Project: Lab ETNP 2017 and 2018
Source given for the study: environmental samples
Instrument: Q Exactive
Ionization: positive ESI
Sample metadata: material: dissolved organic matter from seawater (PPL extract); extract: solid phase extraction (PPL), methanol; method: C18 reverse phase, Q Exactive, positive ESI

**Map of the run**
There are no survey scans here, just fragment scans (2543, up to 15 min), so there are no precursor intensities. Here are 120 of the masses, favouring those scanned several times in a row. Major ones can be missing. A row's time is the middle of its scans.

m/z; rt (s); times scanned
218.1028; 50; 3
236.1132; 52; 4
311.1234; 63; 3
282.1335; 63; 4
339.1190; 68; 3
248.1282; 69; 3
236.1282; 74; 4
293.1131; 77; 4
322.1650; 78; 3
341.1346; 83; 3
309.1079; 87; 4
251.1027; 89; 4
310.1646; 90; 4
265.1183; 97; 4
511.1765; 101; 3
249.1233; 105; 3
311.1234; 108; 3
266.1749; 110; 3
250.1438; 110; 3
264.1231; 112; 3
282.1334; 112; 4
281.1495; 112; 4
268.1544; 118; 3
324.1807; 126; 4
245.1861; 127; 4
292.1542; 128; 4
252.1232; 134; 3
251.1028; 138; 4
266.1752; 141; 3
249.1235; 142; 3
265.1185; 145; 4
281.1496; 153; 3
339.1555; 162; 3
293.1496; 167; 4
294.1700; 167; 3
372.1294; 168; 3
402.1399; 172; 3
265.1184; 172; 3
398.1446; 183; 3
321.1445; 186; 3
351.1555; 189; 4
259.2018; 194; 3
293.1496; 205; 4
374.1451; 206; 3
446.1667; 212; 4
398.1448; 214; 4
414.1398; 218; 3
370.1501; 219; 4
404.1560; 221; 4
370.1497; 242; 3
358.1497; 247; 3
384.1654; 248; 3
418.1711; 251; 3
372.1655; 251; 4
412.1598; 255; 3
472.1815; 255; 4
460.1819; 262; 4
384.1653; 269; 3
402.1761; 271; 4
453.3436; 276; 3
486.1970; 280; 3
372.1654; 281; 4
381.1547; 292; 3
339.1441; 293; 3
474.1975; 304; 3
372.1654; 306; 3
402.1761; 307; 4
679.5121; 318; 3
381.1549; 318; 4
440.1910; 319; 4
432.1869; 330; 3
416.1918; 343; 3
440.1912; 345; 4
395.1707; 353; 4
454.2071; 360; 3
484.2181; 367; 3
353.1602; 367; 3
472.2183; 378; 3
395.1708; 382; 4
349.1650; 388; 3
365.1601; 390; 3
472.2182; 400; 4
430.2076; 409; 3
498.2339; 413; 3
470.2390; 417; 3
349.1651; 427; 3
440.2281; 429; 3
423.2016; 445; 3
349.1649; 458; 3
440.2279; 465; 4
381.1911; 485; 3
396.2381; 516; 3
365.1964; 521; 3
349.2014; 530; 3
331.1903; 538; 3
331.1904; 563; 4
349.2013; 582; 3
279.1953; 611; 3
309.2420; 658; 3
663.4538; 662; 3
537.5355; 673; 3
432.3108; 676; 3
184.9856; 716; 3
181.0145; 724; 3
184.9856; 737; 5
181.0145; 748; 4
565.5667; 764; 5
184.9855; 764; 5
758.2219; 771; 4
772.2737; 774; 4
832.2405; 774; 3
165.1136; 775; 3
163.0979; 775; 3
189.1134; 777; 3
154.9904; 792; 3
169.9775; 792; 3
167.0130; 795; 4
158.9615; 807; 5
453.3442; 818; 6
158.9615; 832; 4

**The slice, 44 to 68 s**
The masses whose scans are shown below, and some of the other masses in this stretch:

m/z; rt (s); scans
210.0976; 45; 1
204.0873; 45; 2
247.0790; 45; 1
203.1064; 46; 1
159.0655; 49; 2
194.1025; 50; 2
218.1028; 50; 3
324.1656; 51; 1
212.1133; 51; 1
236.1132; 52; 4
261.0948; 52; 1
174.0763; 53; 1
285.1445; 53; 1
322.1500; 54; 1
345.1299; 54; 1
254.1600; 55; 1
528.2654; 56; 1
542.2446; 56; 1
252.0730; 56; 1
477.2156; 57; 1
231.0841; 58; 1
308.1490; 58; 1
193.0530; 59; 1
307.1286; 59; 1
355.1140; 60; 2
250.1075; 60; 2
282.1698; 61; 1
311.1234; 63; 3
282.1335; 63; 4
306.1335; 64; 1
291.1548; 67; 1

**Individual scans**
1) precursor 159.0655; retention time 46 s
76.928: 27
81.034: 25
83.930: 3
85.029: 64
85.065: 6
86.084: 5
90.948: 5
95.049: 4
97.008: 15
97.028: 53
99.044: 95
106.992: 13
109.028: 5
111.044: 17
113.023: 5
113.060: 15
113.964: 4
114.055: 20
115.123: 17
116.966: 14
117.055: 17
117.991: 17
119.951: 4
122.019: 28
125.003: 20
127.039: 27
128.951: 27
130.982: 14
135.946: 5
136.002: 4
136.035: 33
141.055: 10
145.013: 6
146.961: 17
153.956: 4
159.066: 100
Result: Tentative composition C7H11O4+. Possibly formed in the source.
Fragment ions:
- 81.034 C5H5O+ loss of C2H6O3
- 85.029 C4H5O2+ loss of C3H6O2
- 85.065 C5H9O+ loss of C2H2O3
- 97.028 C5H5O2+ loss of C2H6O2
- 99.044 C5H7O2+ loss of C2H4O2
- 109.028 C6H5O2+
- 111.044 C6H7O2+ loss of CH4O2
- 113.023 C5H5O3+ loss of C2H6O
- 113.060 C6H9O2+ loss of CH2O2
- 117.055 C5H9O3+ loss of C2H2O
- 127.039 C6H7O3+ loss of CH4O
- 141.055 C7H9O3+ loss of H2O
- 159.066 C7H11O4+ precursor

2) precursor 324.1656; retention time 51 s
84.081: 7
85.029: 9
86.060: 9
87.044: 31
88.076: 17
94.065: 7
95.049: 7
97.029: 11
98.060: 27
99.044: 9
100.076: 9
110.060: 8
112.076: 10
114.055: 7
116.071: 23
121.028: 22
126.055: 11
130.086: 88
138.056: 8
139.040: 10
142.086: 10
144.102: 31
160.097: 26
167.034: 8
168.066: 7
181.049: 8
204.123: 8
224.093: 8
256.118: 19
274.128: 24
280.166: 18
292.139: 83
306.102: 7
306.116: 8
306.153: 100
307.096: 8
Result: Ion C13H26NO8+, likely [M+H]+ of C13H25NO8; structure open.
Fragment ions:
- 84.081 C5H10N+
- 85.029 C4H5O2+
- 86.060 C4H8NO+
- 87.044 C4H7O2+
- 88.076 C4H10NO+
- 94.065 C6H8N+
- 95.049 C6H7O+
- 97.029 C5H5O2+
- 98.060 C5H8NO+
- 99.044 C5H7O2+
- 100.076 C5H10NO+
- 110.060 C6H8NO+
- 112.076 C6H10NO+
- 114.055 C5H8NO2+
- 116.071 C5H10NO2+
- 121.028 C7H5O2+
- 126.055 C6H8NO2+
- 130.086 C6H12NO2+
- 138.056 C7H8NO2+
- 139.040 C7H7O3+
- 142.086 C7H12NO2+
- 144.102 C7H14NO2+
- 160.097 C7H14NO3+
- 167.034 C8H7O4+
- 168.066 C8H10NO3+
- 204.123 C9H18NO4+
- 256.118 C12H18NO5+
- 274.128 C12H20NO6+
- 292.139 C12H22NO7+ loss of CH4O

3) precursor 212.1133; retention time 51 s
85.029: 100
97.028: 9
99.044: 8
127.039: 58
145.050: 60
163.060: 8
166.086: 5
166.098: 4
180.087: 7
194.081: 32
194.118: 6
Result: Ion C7H18NO6+, likely [M+NH4]+ of C7H14O6; structure open.
Candidates for C7H14O6 [M+NH4]+, with the chance of each:
- Methyl beta-galactoside, COC1OC(CO)C(O)C(O)C1O: 42%
- something else: 58%
Fragment ions:
- 85.029 C4H5O2+
- 97.028 C5H5O2+
- 99.044 C5H7O2+
- 127.039 C6H7O3+
- 145.050 C6H9O4+
- 163.060 C6H11O5+
- 180.087 C6H14NO5+ loss of CH4O

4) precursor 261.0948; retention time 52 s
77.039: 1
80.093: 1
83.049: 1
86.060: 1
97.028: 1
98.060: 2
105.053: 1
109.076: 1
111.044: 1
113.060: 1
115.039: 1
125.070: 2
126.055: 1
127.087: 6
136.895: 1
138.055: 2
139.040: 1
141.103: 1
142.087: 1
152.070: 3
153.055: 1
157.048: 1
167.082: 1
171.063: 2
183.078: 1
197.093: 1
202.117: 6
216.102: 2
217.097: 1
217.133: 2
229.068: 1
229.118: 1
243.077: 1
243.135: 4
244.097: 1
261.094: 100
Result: Tentative composition C9H18NaO7+. This scan alone may not settle the call.

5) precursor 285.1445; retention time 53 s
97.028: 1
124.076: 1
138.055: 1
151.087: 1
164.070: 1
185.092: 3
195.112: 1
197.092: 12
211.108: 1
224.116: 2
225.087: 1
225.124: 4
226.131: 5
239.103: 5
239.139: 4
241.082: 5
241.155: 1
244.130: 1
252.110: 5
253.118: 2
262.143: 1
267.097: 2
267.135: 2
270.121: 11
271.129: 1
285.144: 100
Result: [M+H]+ of C13H20N2O5, probably Palythene, CC=CNC1=C(OC)C(=NCC(=O)O)CC(O)(CO)C1. Likely class: Carboxylic acids and derivatives.
Candidates for C13H20N2O5 [M+H]+, with the chance of each:
- Palythene, CC=CNC1=C(OC)C(=NCC(=O)O)CC(O)(CO)C1: 74%
- something else: 26%
Fragment ions:
- 97.028 C5H5O2+
- 124.076 C7H10NO+
- 138.055 C7H8NO2+
- 151.087 C8H11N2O+
- 164.070 C9H10NO2+
- 185.092 C8H13N2O3+
- 195.112 C10H15N2O2+ loss of C3H6O3
- 197.092 C9H13N2O3+ loss of C4H8O2
- 211.108 C10H15N2O3+ loss of C3H6O2
- 224.116 C11H16N2O3+•
- 225.087 C10H13N2O4+ loss of C3H8O
- 225.124 C11H17N2O3+ (piece *N=C1CC(O)(CO)CC(NC=CC)=C1OC)
- 226.131 C11H18N2O3+•
- 239.103 C11H15N2O4+ loss of C2H6O
- 239.139 C12H19N2O3+ loss of CH2O2
- 241.082 C10H13N2O5+ loss of C3H8
- 241.155 C12H21N2O3+ loss of CO2
- 252.110 C12H16N2O4+•
- 253.118 C12H17N2O4+ loss of CH4O
- 267.135 C13H19N2O4+ loss of H2O
- 270.121 C12H18N2O5+•
- 271.129 C12H19N2O5+ loss of CH2
- 285.144 C13H21N2O5+ precursor

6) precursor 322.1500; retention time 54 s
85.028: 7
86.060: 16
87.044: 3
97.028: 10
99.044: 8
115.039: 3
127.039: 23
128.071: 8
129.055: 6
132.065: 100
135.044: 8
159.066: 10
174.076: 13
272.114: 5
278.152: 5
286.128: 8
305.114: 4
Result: Ion C13H24NO8+, likely [M+H]+ of C13H23NO8; structure open. This scan alone may not settle the call.
Fragment ions:
- 85.028 C4H5O2+
- 86.060 C4H8NO+
- 97.028 C5H5O2+
- 99.044 C5H7O2+
- 127.039 C6H7O3+
- 128.071 C6H10NO2+
- 129.055 C6H9O3+
- 132.065 C5H10NO3+
- 135.044 C8H7O2+
- 159.066 C7H11O4+
- 174.076 C7H12NO4+
- 286.128 C13H20NO6+ loss of 2 H2O

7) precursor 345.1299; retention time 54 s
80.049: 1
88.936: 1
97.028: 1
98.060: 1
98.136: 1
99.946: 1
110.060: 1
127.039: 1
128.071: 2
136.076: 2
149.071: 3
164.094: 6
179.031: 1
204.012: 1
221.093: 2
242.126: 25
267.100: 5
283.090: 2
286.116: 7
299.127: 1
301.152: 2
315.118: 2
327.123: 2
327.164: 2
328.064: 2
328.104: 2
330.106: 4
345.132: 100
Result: Candidate ion formulas, none certain: C14H21N2O8+, score 0.65. If right, neutral C14H20N2O8, [M+H]+. If C14H21N2O8+: fragments: 315.118 C13H19N2O7+, 221.093 C11H13N2O3+, 179.031 C4H7N2O6+, 149.071 C8H9N2O+, 136.076 C8H10NO+, 128.071 C6H10NO2+, 127.039 C6H7O3+, 110.060 C6H8NO+, 98.060 C5H8NO+, 97.028 C5H5O2+, 80.049 C5H6N+.

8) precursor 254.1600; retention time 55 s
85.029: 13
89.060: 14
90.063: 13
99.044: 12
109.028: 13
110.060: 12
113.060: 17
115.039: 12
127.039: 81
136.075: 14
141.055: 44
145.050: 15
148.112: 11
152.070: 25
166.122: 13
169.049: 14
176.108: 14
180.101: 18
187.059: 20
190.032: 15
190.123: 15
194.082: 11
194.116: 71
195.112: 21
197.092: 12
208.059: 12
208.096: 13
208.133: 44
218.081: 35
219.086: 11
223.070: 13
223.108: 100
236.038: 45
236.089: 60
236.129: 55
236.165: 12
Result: Tentative composition C10H24NO6+. This spectrum alone may not be enough to confirm it.

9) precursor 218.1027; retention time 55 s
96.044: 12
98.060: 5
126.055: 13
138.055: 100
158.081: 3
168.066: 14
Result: Tentatively COC1C(CO)OC(O)C(NC(C)=O)C1O or a related isomer (C9H17NO6, [M+H-H2O]+).
Candidates for C9H17NO6 [M+H-H2O]+, with the chance of each:
- COC1C(CO)OC(O)C(NC(C)=O)C1O: 16%
- COC1C(O)C(CO)OC(O)C1NC(C)=O: 16%
- COCC1OC(O)C(NC(C)=O)C(O)C1O: 9%
- Methyl 2-acetamido-2-deoxy-glucopyranoside, COC1OC(CO)C(O)C(O)C1NC(C)=O: 7%
- something else: 52%
Fragment ions:
- 96.044 C5H6NO+
- 98.060 C5H8NO+
- 126.055 C6H8NO2+ loss of C3H8O3
- 138.055 C7H8NO2+
- 168.066 C8H10NO3+

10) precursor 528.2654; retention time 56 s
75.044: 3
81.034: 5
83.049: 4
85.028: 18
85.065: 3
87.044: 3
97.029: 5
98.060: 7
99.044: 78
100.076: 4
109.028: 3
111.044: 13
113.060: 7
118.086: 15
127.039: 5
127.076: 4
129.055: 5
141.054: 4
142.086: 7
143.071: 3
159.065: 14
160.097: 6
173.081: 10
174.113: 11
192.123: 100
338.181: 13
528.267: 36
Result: Ion C22H42NO13+, likely [M+H]+ of C22H41NO13; structure open.
Fragment ions:
- 81.034 C5H5O+
- 83.049 C5H7O+
- 85.028 C4H5O2+
- 97.029 C5H5O2+
- 98.060 C5H8NO+
- 99.044 C5H7O2+
- 100.076 C5H10NO+
- 111.044 C6H7O2+
- 113.060 C6H9O2+
- 118.086 C5H12NO2+
- 127.039 C6H7O3+
- 129.055 C6H9O3+
- 142.086 C7H12NO2+
- 159.065 C7H11O4+
- 160.097 C7H14NO3+
- 173.081 C8H13O4+
- 174.113 C8H16NO3+
- 192.123 C8H18NO4+
- 338.181 C14H28NO8+
- 528.267 C22H42NO13+ precursor

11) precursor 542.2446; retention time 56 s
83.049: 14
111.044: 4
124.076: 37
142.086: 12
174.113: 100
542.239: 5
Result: The ion is C22H40NO14+.
Fragment ions:
- 83.049 C5H7O+
- 111.044 C6H7O2+
- 124.076 C7H10NO+
- 142.086 C7H12NO2+
- 174.113 C8H16NO3+
- 542.239 C22H40NO14+ precursor

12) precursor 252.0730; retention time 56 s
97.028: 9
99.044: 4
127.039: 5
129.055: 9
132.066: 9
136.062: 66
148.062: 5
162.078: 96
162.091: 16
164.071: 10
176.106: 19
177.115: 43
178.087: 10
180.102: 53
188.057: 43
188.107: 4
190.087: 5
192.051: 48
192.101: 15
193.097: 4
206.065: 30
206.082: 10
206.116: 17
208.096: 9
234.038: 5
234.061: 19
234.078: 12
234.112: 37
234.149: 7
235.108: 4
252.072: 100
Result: Ion C9H10N5O4+, likely [M+H]+ of C9H9N5O4; structure open.
Candidates for C9H9N5O4 [M+H]+, with the chance of each:
- 2-(9H-purin-6-ylamino)butanedioic acid, O=C(O)CC(Nc1ncnc2[nH]cnc12)C(=O)O: 16%
- something else: 84%
Fragment ions:
- 97.028 C5H5O2+
- 127.039 C6H7O3+
- 129.055 C6H9O3+
- 136.062 C5H6N5+
- 148.062 C6H6N5+
- 162.078 C7H8N5+ loss of C2H2O4
- 188.057 C8H6N5O+ loss of CH2O2 + H2O
- 192.051 C7H6N5O2+ loss of C2H4O2
- 234.061 C9H8N5O3+ loss of H2O
- 252.072 C9H10N5O4+ precursor

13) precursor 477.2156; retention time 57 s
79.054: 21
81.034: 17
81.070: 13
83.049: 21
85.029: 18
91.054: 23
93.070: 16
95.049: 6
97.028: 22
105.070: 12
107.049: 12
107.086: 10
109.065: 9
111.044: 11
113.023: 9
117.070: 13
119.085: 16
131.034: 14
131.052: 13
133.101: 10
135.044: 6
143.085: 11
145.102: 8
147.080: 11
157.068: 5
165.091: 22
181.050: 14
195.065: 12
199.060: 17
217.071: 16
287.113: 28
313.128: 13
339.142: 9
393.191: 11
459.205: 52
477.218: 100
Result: Candidate ion formulas, none certain: C22H37O9S+, score 0.34. Mass differences fit H2O to 459.205. Fragments with one fitting formula: 145.102 C11H13+, 143.085 C11H11+, 133.101 C10H13+, 131.034 C5H7O4+, 119.085 C9H11+, 117.070 C9H9+, 113.023 C5H5O3+, 111.044 C6H7O2+, 109.065 C7H9O+, 107.086 C8H11+, 107.049 C7H7O+, 105.070 C8H9+, 97.028 C5H5O2+, 95.049 C6H7O+, 93.070 C7H9+, 91.054 C7H7+, 85.029 C4H5O2+, 83.049 C5H7O+, 81.070 C6H9+, 81.034 C5H5O+, 79.054 C6H7+.

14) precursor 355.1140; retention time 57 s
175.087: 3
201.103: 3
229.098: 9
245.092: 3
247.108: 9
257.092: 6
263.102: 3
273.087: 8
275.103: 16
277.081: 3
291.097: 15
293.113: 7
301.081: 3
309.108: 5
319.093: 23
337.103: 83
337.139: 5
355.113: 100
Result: Ion C15H19N2O8+, likely [M+H]+ of C15H18N2O8; structure open.
Candidates for C15H18N2O8 [M+H]+, with the chance of each:
- O=C(O)CCCC(NC=CC1=CC(C(=O)O)=NC(C(=O)O)C1)C(=O)O (in silico): 8%
- Nc1c(CC(=O)O)c(N)c(CC(=O)O)c(CC(=O)O)c1CCC(=O)O: 4%
- Nc1c(CCC(=O)O)c(CC(=O)O)c(N)c(CC(=O)O)c1CC(=O)O: 3%
- something else: 85%
Fragment ions:
- 229.098 C13H13N2O2+
- 247.108 C13H15N2O3+
- 257.092 C14H13N2O3+
- 273.087 C14H13N2O4+
- 275.103 C14H15N2O4+ loss of CH4O4
- 291.097 C14H15N2O5+ loss of CH2O2 + H2O
- 293.113 C14H17N2O5+ loss of CH2O3
- 309.108 C14H17N2O6+ loss of CH2O2
- 319.093 C15H15N2O6+ loss of 2 H2O
- 337.103 C15H17N2O7+ loss of H2O
- 355.113 C15H19N2O8+ precursor

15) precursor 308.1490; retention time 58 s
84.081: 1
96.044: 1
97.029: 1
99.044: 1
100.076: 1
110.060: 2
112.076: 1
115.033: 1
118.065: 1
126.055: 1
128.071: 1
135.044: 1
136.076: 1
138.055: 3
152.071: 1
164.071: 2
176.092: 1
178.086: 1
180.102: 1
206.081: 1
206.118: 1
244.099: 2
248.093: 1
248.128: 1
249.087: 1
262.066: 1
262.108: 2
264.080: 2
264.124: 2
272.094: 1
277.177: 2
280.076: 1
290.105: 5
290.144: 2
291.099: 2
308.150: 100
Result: Tentative composition C16H22NO5+. This scan alone may not settle the call.
Fragment ions:
- 84.081 C5H10N+
- 96.044 C5H6NO+
- 97.029 C5H5O2+
- 99.044 C5H7O2+
- 100.076 C5H10NO+
- 110.060 C6H8NO+
- 112.076 C6H10NO+
- 118.065 C8H8N+
- 126.055 C6H8NO2+
- 128.071 C6H10NO2+
- 135.044 C8H7O2+
- 136.076 C8H10NO+
- 138.055 C7H8NO2+
- 152.071 C8H10NO2+
- 164.071 C9H10NO2+
- 176.092 C7H14NO4+
- 178.086 C10H12NO2+
- 180.102 C10H14NO2+
- 206.081 C11H12NO3+
- 206.118 C12H16NO2+
- 248.093 C13H14NO4+ loss of C3H8O
- 248.128 C14H18NO3+ loss of C2H4O2
- 262.108 C14H16NO4+ loss of C2H6O
- 264.124 C14H18NO4+ loss of C2H4O
- 308.150 C16H22NO5+ precursor

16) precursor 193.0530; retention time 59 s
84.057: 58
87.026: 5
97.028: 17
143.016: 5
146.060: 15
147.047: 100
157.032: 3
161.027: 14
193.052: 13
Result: Ion C7H13O4S+, likely [M+H]+ of C7H12O4S; structure open.
Fragment ions:
- 87.026 C4H7S+
- 97.028 C5H5O2+
- 143.016 C6H7O2S+
- 147.047 C6H11O2S+ loss of CH2O2
- 161.027 C6H9O3S+ loss of CH4O
- 193.052 C7H13O4S+ precursor

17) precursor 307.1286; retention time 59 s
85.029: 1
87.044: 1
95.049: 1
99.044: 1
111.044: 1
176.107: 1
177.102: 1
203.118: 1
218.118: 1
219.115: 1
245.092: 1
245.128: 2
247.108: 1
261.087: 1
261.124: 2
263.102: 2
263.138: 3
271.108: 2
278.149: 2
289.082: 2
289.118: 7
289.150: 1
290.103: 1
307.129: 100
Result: The ion is C15H19N2O5+.
Fragment ions:
- 85.029 C4H5O2+
- 87.044 C4H7O2+
- 95.049 C6H7O+
- 99.044 C5H7O2+
- 111.044 C6H7O2+
- 176.107 C11H14NO+
- 177.102 C10H13N2O+
- 203.118 C12H15N2O+
- 218.118 C13H16NO2+ loss of C2H3NO3
- 245.092 C13H13N2O3+ loss of C2H6O2
- 245.128 C14H17N2O2+ loss of CH2O3
- 247.108 C13H15N2O3+ loss of C2H4O2
- 261.087 C13H13N2O4+ loss of C2H6O
- 261.124 C14H17N2O3+ loss of CH2O2
- 263.102 C13H15N2O4+ loss of C2H4O
- 263.138 C14H19N2O3+ loss of CO2
- 271.108 C15H15N2O3+ loss of 2 H2O
- 289.118 C15H17N2O4+ loss of H2O
- 290.103 C15H16NO5+ loss of NH3
- 307.129 C15H19N2O5+ precursor

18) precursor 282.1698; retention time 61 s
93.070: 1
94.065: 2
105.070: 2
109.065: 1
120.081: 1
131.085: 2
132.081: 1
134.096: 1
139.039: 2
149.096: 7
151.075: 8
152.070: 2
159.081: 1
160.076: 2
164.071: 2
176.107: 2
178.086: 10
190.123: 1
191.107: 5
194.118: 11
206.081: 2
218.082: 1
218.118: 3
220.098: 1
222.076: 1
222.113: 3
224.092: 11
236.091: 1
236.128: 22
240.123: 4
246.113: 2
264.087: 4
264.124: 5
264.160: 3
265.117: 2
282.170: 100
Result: The ion is C15H24NO4+.
Fragment ions:
- 93.070 C7H9+
- 94.065 C6H8N+
- 105.070 C8H9+
- 120.081 C8H10N+
- 131.085 C10H11+
- 132.081 C9H10N+
- 134.096 C9H12N+
- 139.039 C7H7O3+
- 149.096 C10H13O+
- 151.075 C9H11O2+
- 152.070 C8H10NO2+
- 164.071 C9H10NO2+
- 176.107 C11H14NO+
- 178.086 C10H12NO2+
- 190.123 C12H16NO+ loss of C3H8O3
- 191.107 C12H15O2+ loss of C3H9NO2
- 194.118 C11H16NO2+ loss of C4H8O2
- 218.118 C13H16NO2+
- 222.113 C12H16NO3+ loss of C3H8O
- 224.092 C11H14NO4+ loss of C4H10
- 236.128 C13H18NO3+ loss of C2H6O
- 240.123 C12H18NO4+ loss of C3H6
- 264.160 C15H22NO3+ loss of H2O
- 282.170 C15H24NO4+ precursor

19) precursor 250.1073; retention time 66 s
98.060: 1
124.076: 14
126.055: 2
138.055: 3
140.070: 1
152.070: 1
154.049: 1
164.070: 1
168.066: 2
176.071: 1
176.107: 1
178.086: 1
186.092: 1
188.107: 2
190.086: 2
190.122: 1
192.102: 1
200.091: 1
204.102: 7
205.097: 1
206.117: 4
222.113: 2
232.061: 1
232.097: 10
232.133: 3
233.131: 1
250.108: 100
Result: The ion is C13H16NO4+.
Fragment ions:
- 98.060 C5H8NO+
- 124.076 C7H10NO+
- 126.055 C6H8NO2+
- 138.055 C7H8NO2+
- 140.070 C7H10NO2+
- 154.049 C7H8NO3+ loss of C6H8O
- 164.070 C9H10NO2+ loss of C4H6O2
- 168.066 C8H10NO3+ loss of C5H6O
- 176.071 C10H10NO2+ loss of C3H6O2
- 176.107 C11H14NO+ loss of C2H2O3
- 178.086 C10H12NO2+ loss of C3H4O2
- 186.092 C12H12NO+ loss of CH2O2 + H2O
- 188.107 C12H14NO+ loss of CH2O3
- 190.086 C11H12NO2+ loss of C2H4O2
- 192.102 C11H14NO2+ loss of C2H2O2
- 200.091 C9H14NO4+ loss of C4H2
- 204.102 C12H14NO2+ loss of CH2O2
- 206.117 C12H16NO2+ loss of CO2
- 222.113 C12H16NO3+ loss of CO
- 232.097 C13H14NO3+ loss of H2O
- 250.108 C13H16NO4+ precursor

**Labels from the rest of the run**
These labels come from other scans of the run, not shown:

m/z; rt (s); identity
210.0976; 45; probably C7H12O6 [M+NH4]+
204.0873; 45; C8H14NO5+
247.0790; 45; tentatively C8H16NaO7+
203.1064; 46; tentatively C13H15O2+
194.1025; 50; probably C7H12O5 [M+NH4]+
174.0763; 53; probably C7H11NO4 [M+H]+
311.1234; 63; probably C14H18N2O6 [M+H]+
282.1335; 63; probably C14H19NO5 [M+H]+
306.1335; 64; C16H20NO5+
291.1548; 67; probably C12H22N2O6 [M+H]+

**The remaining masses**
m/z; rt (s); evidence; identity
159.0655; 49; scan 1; tentatively C7H11O4+
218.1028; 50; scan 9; tentatively COC1C(CO)OC(O)C(NC(C)=O)C1O or an isomer, C9H17NO6 [M+H-H2O]+
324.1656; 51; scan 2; probably C13H25NO8 [M+H]+
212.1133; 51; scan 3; probably C7H14O6 [M+NH4]+
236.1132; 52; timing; probably [M+H]+ of the molecule that gives 218.1028 (tentatively COC1C(CO)OC(O)C(NC(C)=O)C1O or an isomer)
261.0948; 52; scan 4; tentatively C9H18NaO7+
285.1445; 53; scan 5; likely Palythene, C13H20N2O5 [M+H]+
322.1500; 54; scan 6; probably C13H23NO8 [M+H]+
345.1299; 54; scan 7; unlabelled
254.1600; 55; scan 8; tentatively C10H24NO6+
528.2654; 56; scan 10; probably C22H41NO13 [M+H]+
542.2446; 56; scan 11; C22H40NO14+
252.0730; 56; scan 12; probably C9H9N5O4 [M+H]+
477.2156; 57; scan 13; unlabelled
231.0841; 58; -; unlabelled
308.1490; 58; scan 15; tentatively C16H22NO5+
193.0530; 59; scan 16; probably C7H12O4S [M+H]+
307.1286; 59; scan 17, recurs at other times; C15H19N2O5+ (perhaps background, or a peak's tail)
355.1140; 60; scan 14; probably C15H18N2O8 [M+H]+
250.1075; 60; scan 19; C13H16NO4+
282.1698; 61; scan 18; C15H24NO4+

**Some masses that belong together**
- At 50 s, 2 masses probably come from one molecule, tentatively COC1C(CO)OC(O)C(NC(C)=O)C1O or an isomer (C9H17NO6): 218.1028 [M+H-H2O]+ and 236.1132 [M+H]+.